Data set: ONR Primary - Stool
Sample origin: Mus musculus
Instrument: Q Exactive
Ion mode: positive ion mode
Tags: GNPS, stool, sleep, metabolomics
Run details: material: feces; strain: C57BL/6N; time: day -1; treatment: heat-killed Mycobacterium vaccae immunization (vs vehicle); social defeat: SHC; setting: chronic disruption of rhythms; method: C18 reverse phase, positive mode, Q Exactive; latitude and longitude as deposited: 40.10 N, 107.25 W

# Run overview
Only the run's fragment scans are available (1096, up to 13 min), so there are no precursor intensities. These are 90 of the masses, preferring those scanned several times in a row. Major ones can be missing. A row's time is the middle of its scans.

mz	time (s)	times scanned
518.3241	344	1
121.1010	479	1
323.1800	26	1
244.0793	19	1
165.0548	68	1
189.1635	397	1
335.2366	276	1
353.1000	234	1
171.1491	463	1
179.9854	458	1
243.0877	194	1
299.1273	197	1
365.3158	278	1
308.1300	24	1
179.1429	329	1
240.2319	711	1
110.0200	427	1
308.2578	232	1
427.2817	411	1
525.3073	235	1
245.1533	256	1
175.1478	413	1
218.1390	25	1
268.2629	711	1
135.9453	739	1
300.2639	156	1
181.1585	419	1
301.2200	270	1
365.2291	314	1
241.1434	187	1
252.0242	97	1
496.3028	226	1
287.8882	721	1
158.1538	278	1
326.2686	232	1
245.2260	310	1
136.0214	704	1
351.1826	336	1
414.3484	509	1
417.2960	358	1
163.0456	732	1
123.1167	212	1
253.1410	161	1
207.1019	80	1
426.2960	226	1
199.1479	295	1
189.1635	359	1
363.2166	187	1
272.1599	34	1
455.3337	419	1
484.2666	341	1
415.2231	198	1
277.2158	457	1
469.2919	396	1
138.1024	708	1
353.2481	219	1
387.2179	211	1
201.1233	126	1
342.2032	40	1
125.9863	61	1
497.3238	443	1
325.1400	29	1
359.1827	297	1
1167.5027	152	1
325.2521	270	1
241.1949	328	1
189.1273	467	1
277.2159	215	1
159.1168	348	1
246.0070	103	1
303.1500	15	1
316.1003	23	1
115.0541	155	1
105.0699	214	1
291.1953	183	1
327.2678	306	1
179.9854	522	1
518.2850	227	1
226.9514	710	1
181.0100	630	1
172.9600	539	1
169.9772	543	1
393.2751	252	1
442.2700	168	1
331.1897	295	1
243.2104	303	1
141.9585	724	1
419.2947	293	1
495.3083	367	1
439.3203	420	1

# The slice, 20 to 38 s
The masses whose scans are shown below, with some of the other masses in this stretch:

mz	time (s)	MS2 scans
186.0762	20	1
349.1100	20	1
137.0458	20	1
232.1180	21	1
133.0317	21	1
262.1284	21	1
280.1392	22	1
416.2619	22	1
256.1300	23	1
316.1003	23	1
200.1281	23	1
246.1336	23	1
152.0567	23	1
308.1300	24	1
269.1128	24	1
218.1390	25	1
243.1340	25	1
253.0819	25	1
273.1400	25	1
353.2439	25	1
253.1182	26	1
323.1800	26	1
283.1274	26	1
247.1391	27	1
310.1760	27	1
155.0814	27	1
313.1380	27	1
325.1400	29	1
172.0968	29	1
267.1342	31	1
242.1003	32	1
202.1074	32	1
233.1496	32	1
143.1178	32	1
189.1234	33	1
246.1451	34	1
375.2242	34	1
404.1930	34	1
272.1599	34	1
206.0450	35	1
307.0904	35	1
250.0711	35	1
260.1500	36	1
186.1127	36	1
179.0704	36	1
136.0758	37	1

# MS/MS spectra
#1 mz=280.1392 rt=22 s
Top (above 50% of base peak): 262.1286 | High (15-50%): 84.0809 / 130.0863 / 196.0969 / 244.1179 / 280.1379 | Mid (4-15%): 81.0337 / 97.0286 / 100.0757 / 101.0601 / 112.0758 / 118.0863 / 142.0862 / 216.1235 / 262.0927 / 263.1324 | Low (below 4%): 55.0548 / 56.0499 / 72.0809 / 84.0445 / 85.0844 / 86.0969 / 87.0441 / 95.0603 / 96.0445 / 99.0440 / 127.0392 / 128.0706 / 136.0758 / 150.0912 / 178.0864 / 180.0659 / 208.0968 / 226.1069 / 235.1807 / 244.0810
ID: Ion C11H22NO7+, likely [M+H]+ of C11H21NO7; structure open. Class: Carboxylic acids and derivatives.
Chance of each structure for C11H21NO7 [M+H]+:
- 10% CC(C)C(NCC(=O)C(O)C(O)C(O)CO)C(=O)O
- 8% N-(1-Deoxy-1-fructosyl)valine, CC(C)C(NCC1(O)OC(CO)C(O)C1O)C(=O)O
- 8% N-(1-deoxy-fructopyranos-1-yl)-valine betaine, CC(C)C(NCC1(O)OCC(O)C(O)C1O)C(=O)O
- 74% other
Annotated peaks:
- 280.1379 C11H22NO7+ (precursor)
- 262.1286 C11H20NO6+ (H2O lost)
- 244.1179 C11H18NO5+ (2 H2O lost)
- 216.1235 C10H18NO4+ (CH2O2 + H2O lost)
- 196.0969 C10H14NO3+
- 142.0862 C7H12NO2+
- 130.0863 C6H12NO2+
- 118.0863 C5H12NO2+
- 112.0758 C6H10NO+
- 101.0601 C5H9O2+
- 100.0757 C5H10NO+
- 97.0286 C5H5O2+
- 84.0809 C5H10N+
- 81.0337 C5H5O+

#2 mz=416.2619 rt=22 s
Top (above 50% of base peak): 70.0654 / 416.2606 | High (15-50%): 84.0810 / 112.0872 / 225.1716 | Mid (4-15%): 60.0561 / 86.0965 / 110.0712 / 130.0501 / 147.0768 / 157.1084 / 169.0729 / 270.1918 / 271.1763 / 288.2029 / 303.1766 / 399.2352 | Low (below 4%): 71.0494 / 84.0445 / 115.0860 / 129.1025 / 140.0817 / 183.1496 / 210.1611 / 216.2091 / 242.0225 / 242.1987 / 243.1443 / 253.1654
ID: Ion C17H34N7O5+, likely [M+H]+ of C17H33N7O5; structure open. Class: Polypeptides.
Chance of each structure for C17H33N7O5 [M+H]+:
- 18% Arg-Ile-Gln, CCC(C)C(NC(=O)C(N)CCCN=C(N)N)C(=O)NC(CCC(N)=O)C(=O)O
- 9% Arg-Leu-Gln, CC(C)CC(NC(=O)C(N)CCCN=C(N)N)C(=O)NC(CCC(N)=O)C(=O)O
- 73% other
Annotated peaks:
- 416.2606 C17H34N7O5+ (precursor)
- 399.2352 C17H31N6O5+ (NH3 lost)
- 303.1766 C11H23N6O4+
- 288.2029 C12H26N5O3+
- 271.1763 C12H23N4O3+
- 270.1918 C12H24N5O2+
- 253.1654 C12H21N4O2+
- 243.1443 C10H19N4O3+
- 225.1716 C11H21N4O+
- 183.1496 C10H19N2O+
- 169.0729 C6H9N4O2+
- 157.1084 C6H13N4O+
- 147.0768 C5H11N2O3+
- 140.0817 C6H10N3O+
- 130.0501 C5H8NO3+
- 129.1025 C6H13N2O+
- 115.0860 C5H11N2O+
- 112.0872 C5H10N3+
- 110.0712 C5H8N3+
- 86.0965 C5H12N+
- 84.0810 C5H10N+
- 84.0445 C4H6NO+
- 71.0494 C4H7O+
- 70.0654 C4H8N+

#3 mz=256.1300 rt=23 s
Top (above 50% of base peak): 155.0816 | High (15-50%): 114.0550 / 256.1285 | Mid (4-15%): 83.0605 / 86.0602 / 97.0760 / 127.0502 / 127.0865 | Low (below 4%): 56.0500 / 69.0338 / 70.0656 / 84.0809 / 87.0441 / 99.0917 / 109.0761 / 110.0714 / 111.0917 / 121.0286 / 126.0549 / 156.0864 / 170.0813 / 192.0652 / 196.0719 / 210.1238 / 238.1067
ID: The ion is C11H18N3O4+. Class: Carboxylic acids and derivatives.
Annotated peaks:
- 256.1285 C11H18N3O4+ (precursor)
- 155.0816 C7H11N2O2+
- 127.0865 C6H11N2O+
- 127.0502 C5H7N2O2+
- 114.0550 C5H8NO2+
- 97.0760 C5H9N2+
- 86.0602 C4H8NO+
- 83.0605 C4H7N2+

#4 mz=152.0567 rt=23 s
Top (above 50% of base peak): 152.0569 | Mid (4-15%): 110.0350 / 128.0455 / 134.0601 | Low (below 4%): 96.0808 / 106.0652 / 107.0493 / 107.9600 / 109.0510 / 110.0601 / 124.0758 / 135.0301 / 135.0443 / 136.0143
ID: The ion is C5H6N5O+. Class: Imidazopyrimidines.
Annotated peaks:
- 152.0569 C5H6N5O+ (precursor)
- 135.0301 C5H3N4O+ (NH3 lost)
- 110.0350 C4H4N3O+ (CH2N2 lost)
- 109.0510 C4H5N4+ (HNCO lost)

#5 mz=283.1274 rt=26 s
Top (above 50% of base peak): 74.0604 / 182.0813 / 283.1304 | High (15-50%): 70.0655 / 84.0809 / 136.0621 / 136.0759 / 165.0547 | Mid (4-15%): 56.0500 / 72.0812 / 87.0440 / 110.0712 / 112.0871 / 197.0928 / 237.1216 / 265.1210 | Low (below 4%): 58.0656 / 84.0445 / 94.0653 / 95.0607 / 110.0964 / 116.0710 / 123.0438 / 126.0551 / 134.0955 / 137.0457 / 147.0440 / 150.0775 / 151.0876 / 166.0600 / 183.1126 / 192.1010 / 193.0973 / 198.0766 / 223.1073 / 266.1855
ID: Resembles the [M+H]+ spectrum of H-Thr-Phe-OH (CC(O)C(N)C(=O)NC(Cc1ccccc1)C(=O)O, m/z 267.1339); the precursor differs by +O. So [M+H]+ of C13H18N2O5. Treat the relationship as a lead only.
Annotated peaks:
- 283.1304 C13H19N2O5+ (precursor)
- 223.1073 C11H15N2O3+ (C2H4O2 lost)
- 193.0973 C10H13N2O2+ (C3H6O3 lost)
- 182.0813 C9H12NO3+
- 165.0547 C9H9O3+
- 147.0440 C9H7O2+
- 136.0759 C8H10NO+
- 134.0955 C9H12N+
- 116.0710 C5H10NO2+
- 84.0809 C5H10N+
- 84.0445 C4H6NO+
- 74.0604 C3H8NO+
- 72.0812 C4H10N+
- 70.0655 C4H8N+
- 58.0656 C3H8N+
- 56.0500 C3H6N+

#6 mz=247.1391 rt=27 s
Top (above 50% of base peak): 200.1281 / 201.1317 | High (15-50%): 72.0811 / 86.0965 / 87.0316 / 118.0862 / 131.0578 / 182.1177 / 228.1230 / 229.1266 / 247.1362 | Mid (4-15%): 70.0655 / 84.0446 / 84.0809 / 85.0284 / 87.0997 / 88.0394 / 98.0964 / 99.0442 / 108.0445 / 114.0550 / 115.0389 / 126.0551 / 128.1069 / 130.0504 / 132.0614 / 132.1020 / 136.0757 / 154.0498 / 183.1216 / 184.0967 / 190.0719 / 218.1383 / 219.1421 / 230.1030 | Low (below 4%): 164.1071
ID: Small ions: 130.0504 C5H8NO3+, 118.0862 C5H12NO2+, 88.0394 C3H6NO2+, 86.0965 C5H12N+, 84.0809 C5H10N+, 84.0446 C4H6NO+, 72.0811 C4H10N+, 70.0655 C4H8N+. Often a marker: 86.0965 (leucine or isoleucine immonium); isomers are possible.

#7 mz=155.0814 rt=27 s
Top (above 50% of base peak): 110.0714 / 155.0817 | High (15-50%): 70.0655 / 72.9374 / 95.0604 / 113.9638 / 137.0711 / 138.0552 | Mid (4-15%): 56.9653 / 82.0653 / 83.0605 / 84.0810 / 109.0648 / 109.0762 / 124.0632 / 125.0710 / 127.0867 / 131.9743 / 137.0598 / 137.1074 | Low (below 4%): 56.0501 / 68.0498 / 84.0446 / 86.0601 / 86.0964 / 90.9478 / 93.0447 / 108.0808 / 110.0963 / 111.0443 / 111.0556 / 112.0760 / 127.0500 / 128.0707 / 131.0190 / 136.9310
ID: Ion C7H11N2O2+, likely [M+H]+ of C7H10N2O2; structure open.

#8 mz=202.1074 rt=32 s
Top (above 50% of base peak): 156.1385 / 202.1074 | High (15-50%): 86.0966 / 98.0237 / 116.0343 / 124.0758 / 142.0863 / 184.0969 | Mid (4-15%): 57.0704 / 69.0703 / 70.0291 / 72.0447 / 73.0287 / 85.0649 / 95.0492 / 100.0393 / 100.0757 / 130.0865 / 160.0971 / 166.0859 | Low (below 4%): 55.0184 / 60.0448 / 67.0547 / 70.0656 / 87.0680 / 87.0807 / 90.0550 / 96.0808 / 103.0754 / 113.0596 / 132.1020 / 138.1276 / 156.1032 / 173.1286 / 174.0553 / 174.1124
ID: Likely pantothenic acid, CC(C)(CO)C(O)C(=O)NCCC(=O)O (C9H17NO5, [M+H-H2O]+). Class: Organooxygen compounds.
Chance of each structure for C9H17NO5 [M+H-H2O]+:
- 84% pantothenic acid, CC(C)(CO)C(O)C(=O)NCCC(=O)O
- 16% other
Annotated peaks:
- 202.1074 C9H16NO4+ (precursor)
- 184.0969 C9H14NO3+ (H2O lost)
- 174.1124 C8H16NO3+ (CO lost)
- 166.0859 C9H12NO2+ (2 H2O lost)
- 160.0971 C7H14NO3+ (C2H2O lost)
- 142.0863 C7H12NO2+ (C2H4O2 lost)
- 130.0865 C6H12NO2+ (C3H4O2 lost)
- 124.0758 C7H10NO+ (C2H6O3 lost)
- 116.0343 C4H6NO3+ from *C(=O)NCCC(=O)O
- 113.0596 C6H9O2+ (C3H7NO2 lost)
- 103.0754 C5H11O2+ from *C(O)C(C)(C)CO
- 100.0757 C5H10NO+
- 100.0393 C4H6NO2+
- 98.0237 C4H4NO2+
- 95.0492 C6H7O+
- 87.0807 C5H11O+
- 86.0966 C5H12N+
- 85.0649 C5H9O+
- 73.0287 C3H5O2+
- 72.0447 C3H6NO+
- 70.0656 C4H8N+
- 70.0291 C3H4NO+
- 69.0703 C5H9+
- 67.0547 C5H7+
- 57.0704 C4H9+

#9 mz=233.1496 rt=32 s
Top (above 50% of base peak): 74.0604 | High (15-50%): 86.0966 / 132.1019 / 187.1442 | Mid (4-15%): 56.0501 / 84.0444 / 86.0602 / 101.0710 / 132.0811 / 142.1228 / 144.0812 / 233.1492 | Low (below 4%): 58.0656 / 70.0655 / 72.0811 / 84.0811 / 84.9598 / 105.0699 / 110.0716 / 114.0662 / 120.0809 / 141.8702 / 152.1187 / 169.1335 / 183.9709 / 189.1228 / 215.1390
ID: Ion C10H21N2O4+, likely [M+H]+ of C10H20N2O4; structure open. Class: Carboxylic acids and derivatives.
Annotated peaks:
- 233.1492 C10H21N2O4+ (precursor)
- 187.1442 C9H19N2O2+ (CH2O2 lost)
- 144.0812 C10H10N+
- 142.1228 C8H16NO+ (C2H5NO3 lost)
- 132.1019 C6H14NO2+
- 132.0811 C9H10N+
- 101.0710 C4H9N2O+
- 86.0966 C5H12N+
- 86.0602 C4H8NO+
- 84.0444 C4H6NO+
- 74.0604 C3H8NO+
- 56.0501 C3H6N+

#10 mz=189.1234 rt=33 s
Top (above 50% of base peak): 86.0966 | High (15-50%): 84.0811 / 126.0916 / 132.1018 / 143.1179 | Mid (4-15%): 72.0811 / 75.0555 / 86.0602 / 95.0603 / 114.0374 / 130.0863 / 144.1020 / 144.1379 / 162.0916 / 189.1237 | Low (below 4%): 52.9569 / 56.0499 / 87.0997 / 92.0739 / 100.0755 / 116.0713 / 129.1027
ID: Formula C8H16N2O3, ion [M+H]+. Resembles Gly-Ile (CCC(C)C(NC(=O)CN)C(=O)O) but not peak for peak; possibly an isomer. (Organic acids and derivatives > Carboxylic acids and derivatives).
Annotated peaks:
- 189.1237 C8H17N2O3+ (precursor)
- 144.1020 C7H14NO2+ (CH3NO lost)
- 143.1179 C7H15N2O+ (CH2O2 lost)
- 132.1018 C6H14NO2+ (C2H3NO lost)
- 130.0863 C6H12NO2+ (C2H5NO lost)
- 129.1027 C6H13N2O+ (C2H4O2 lost)
- 126.0916 C7H12NO+ (CH5NO2 lost)
- 116.0713 C5H10NO2+ (C3H7NO lost)
- 86.0966 C5H12N+
- 86.0602 C4H8NO+
- 84.0811 C5H10N+
- 75.0555 C2H7N2O+
- 72.0811 C4H10N+
- 56.0499 C3H6N+

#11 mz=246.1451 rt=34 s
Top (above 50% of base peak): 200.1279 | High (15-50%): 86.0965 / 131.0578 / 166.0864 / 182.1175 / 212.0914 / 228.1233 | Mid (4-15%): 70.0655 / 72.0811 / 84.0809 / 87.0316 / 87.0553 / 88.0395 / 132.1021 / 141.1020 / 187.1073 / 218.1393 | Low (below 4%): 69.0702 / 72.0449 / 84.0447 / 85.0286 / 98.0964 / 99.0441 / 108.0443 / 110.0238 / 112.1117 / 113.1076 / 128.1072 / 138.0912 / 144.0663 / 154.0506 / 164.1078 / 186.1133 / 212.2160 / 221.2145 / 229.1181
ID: Ion C10H20N3O4+, likely [M+H]+ of C10H19N3O4; structure open.

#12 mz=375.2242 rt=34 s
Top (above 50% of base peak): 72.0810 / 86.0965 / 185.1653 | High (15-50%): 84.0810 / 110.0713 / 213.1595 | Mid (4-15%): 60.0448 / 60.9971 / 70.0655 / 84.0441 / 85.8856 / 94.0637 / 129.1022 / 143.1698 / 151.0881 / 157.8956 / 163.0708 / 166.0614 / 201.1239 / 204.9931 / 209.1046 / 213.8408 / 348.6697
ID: Ion C16H31N4O6+, likely [M+H]+ of C16H30N4O6; structure open. Class: Polypeptides.
Annotated peaks:
- 213.1595 C11H21N2O2+
- 201.1239 C9H17N2O3+
- 185.1653 C10H21N2O+
- 166.0614 C7H8N3O2+
- 163.0708 C5H11N2O4+
- 129.1022 C6H13N2O+
- 110.0713 C5H8N3+
- 86.0965 C5H12N+
- 84.0810 C5H10N+
- 84.0441 C4H6NO+
- 72.0810 C4H10N+
- 70.0655 C4H8N+
- 60.0448 C2H6NO+

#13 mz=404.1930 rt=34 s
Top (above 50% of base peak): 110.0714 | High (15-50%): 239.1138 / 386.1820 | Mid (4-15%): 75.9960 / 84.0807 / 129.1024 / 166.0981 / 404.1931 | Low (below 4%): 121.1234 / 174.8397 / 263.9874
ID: [M+H]+ of C19H25N5O5; probably CC(O)C(NC(=O)C(N)Cc1cnc[nH]1)C(=O)NC(Cc1ccccc1)C(=O)O or a near isomer. Class: Polypeptides.
Annotated peaks:
- 404.1931 C19H26N5O5+ (precursor)
- 386.1820 C19H24N5O4+ (H2O lost)
- 239.1138 C10H15N4O3+
- 166.0981 C8H12N3O+
- 129.1024 C6H13N2O+
- 110.0714 C5H8N3+
- 84.0807 C5H10N+

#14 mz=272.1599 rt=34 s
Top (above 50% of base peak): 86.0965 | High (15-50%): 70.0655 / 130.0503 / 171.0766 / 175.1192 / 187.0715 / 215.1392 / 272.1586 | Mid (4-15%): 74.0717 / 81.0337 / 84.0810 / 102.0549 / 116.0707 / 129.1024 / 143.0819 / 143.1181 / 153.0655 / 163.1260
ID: Ion formula probably C12H22N3O4+.
Annotated peaks:
- 272.1586 C12H22N3O4+ (precursor)
- 215.1392 C10H19N2O3+ (C2H3NO lost)
- 187.0715 C7H11N2O4+ (C5H11N lost)
- 171.0766 C7H11N2O3+
- 153.0655 C7H9N2O2+
- 143.1181 C7H15N2O+
- 143.0819 C6H11N2O2+
- 130.0503 C5H8NO3+
- 129.1024 C6H13N2O+
- 116.0707 C5H10NO2+
- 102.0549 C4H8NO2+
- 86.0965 C5H12N+
- 84.0810 C5H10N+
- 81.0337 C5H5O+
- 70.0655 C4H8N+

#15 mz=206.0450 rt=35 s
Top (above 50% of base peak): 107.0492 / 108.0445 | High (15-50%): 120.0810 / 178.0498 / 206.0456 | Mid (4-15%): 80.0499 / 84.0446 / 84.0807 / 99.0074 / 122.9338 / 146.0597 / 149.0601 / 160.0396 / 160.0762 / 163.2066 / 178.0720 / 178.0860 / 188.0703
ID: Ion formula probably C10H8NO4+.
Chance of each structure for C10H7NO4 [M+H]+:
- 42% xanthurenic acid, O=C(O)c1cc(O)c2cccc(O)c2n1
- 58% other
Annotated peaks:
- 206.0456 C10H8NO4+ (precursor)
- 178.0498 C9H8NO3+ (CO lost)
- 160.0396 C9H6NO2+ (CH2O2 lost)
- 108.0445 C6H6NO+ (C4H2O3 lost)
- 107.0492 C7H7O+ (C3HNO3 lost)
- 99.0074 C4H3O3+

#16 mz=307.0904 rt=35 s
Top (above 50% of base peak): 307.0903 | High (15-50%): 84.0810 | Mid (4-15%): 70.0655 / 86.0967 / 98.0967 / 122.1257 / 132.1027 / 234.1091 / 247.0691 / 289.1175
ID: Ion formula probably C12H16N2NaO6+. This scan alone may not settle the call.
Annotated peaks:
- 307.0903 C12H16N2NaO6+ (precursor)
- 247.0691 C10H12N2NaO4+ (C2H4O2 lost)
- 132.1027 C6H14NO2+
- 98.0967 C6H12N+
- 86.0967 C5H12N+
- 84.0810 C5H10N+
- 70.0655 C4H8N+

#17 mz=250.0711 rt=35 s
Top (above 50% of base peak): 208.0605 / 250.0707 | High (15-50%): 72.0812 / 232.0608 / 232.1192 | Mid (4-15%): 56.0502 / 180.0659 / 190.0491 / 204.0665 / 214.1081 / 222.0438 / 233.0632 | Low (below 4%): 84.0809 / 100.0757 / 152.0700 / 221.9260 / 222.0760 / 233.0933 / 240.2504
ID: Ion C12H12NO5+, likely [M+H]+ of C12H11NO5; structure open.
Annotated peaks:
- 250.0707 C12H12NO5+ (precursor)
- 232.0608 C12H10NO4+ (H2O lost)
- 208.0605 C10H10NO4+ (C2H2O lost)
- 204.0665 C11H10NO3+ (CH2O2 lost)
- 190.0491 C10H8NO3+ (C2H4O2 lost)
- 180.0659 C9H10NO3+ (C3H2O2 lost)
- 56.0502 C3H6N+

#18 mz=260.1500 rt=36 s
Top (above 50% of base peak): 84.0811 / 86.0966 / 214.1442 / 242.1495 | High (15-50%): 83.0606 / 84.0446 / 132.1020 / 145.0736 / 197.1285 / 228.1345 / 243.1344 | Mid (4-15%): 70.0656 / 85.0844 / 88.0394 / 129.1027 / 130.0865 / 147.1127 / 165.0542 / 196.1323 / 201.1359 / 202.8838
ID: Ion C12H22NO5+, likely [M+H]+ of C12H21NO5; structure open. Class: Carboxylic acids and derivatives.
Annotated peaks:
- 214.1442 C11H20NO3+ (CH2O2 lost)
- 196.1323 C11H18NO2+ (CH2O2 + H2O lost)
- 165.0542 C9H9O3+
- 132.1020 C6H14NO2+
- 130.0865 C6H12NO2+
- 88.0394 C3H6NO2+
- 86.0966 C5H12N+
- 84.0811 C5H10N+
- 84.0446 C4H6NO+
- 70.0656 C4H8N+

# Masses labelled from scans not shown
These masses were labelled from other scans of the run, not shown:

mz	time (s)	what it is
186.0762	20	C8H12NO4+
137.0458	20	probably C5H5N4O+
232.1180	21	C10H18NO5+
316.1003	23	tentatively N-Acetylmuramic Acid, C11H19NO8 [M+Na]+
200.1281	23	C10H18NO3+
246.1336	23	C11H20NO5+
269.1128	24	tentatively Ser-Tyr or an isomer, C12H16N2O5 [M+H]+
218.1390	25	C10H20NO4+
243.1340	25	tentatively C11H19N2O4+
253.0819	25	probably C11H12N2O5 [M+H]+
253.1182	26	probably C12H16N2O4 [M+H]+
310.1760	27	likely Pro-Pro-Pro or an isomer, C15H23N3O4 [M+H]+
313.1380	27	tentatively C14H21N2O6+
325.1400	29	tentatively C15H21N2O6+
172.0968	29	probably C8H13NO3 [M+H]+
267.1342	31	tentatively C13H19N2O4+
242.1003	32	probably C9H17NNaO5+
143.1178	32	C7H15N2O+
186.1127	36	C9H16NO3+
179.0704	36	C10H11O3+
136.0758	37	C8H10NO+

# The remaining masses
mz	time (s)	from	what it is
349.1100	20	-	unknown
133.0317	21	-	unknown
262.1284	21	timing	probably [M+H-H2O]+ of the molecule that gives 280.1392 (C11H21NO7)
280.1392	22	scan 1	probably C11H21NO7 [M+H]+
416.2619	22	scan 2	probably C17H33N7O5 [M+H]+
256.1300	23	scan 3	C11H18N3O4+
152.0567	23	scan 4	C5H6N5O+
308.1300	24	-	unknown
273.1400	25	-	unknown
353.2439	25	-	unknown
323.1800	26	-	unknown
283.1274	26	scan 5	probably C13H18N2O5 [M+H]+
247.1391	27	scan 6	unknown
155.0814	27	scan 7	probably C7H10N2O2 [M+H]+
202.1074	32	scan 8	likely pantothenic acid, C9H17NO5 [M+H-H2O]+
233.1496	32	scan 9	probably C10H20N2O4 [M+H]+
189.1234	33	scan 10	tentatively Gly-Ile or an isomer, C8H16N2O3 [M+H]+
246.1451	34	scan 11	probably C10H19N3O4 [M+H]+
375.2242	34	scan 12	probably C16H30N4O6 [M+H]+
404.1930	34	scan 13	likely CC(O)C(NC(=O)C(N)Cc1cnc[nH]1)C(=O)NC(Cc1ccccc1)C(=O)O or an isomer, C19H25N5O5 [M+H]+
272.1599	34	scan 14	tentatively C12H22N3O4+
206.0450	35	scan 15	tentatively C10H8NO4+
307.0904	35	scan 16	tentatively C12H16N2NaO6+
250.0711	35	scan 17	probably C12H11NO5 [M+H]+
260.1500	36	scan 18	probably C12H21NO5 [M+H]+

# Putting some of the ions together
- At 22 s, 2 masses probably come from one molecule, C11H21NO7: 280.1392 [M+H]+ and 262.1284 [M+H-H2O]+.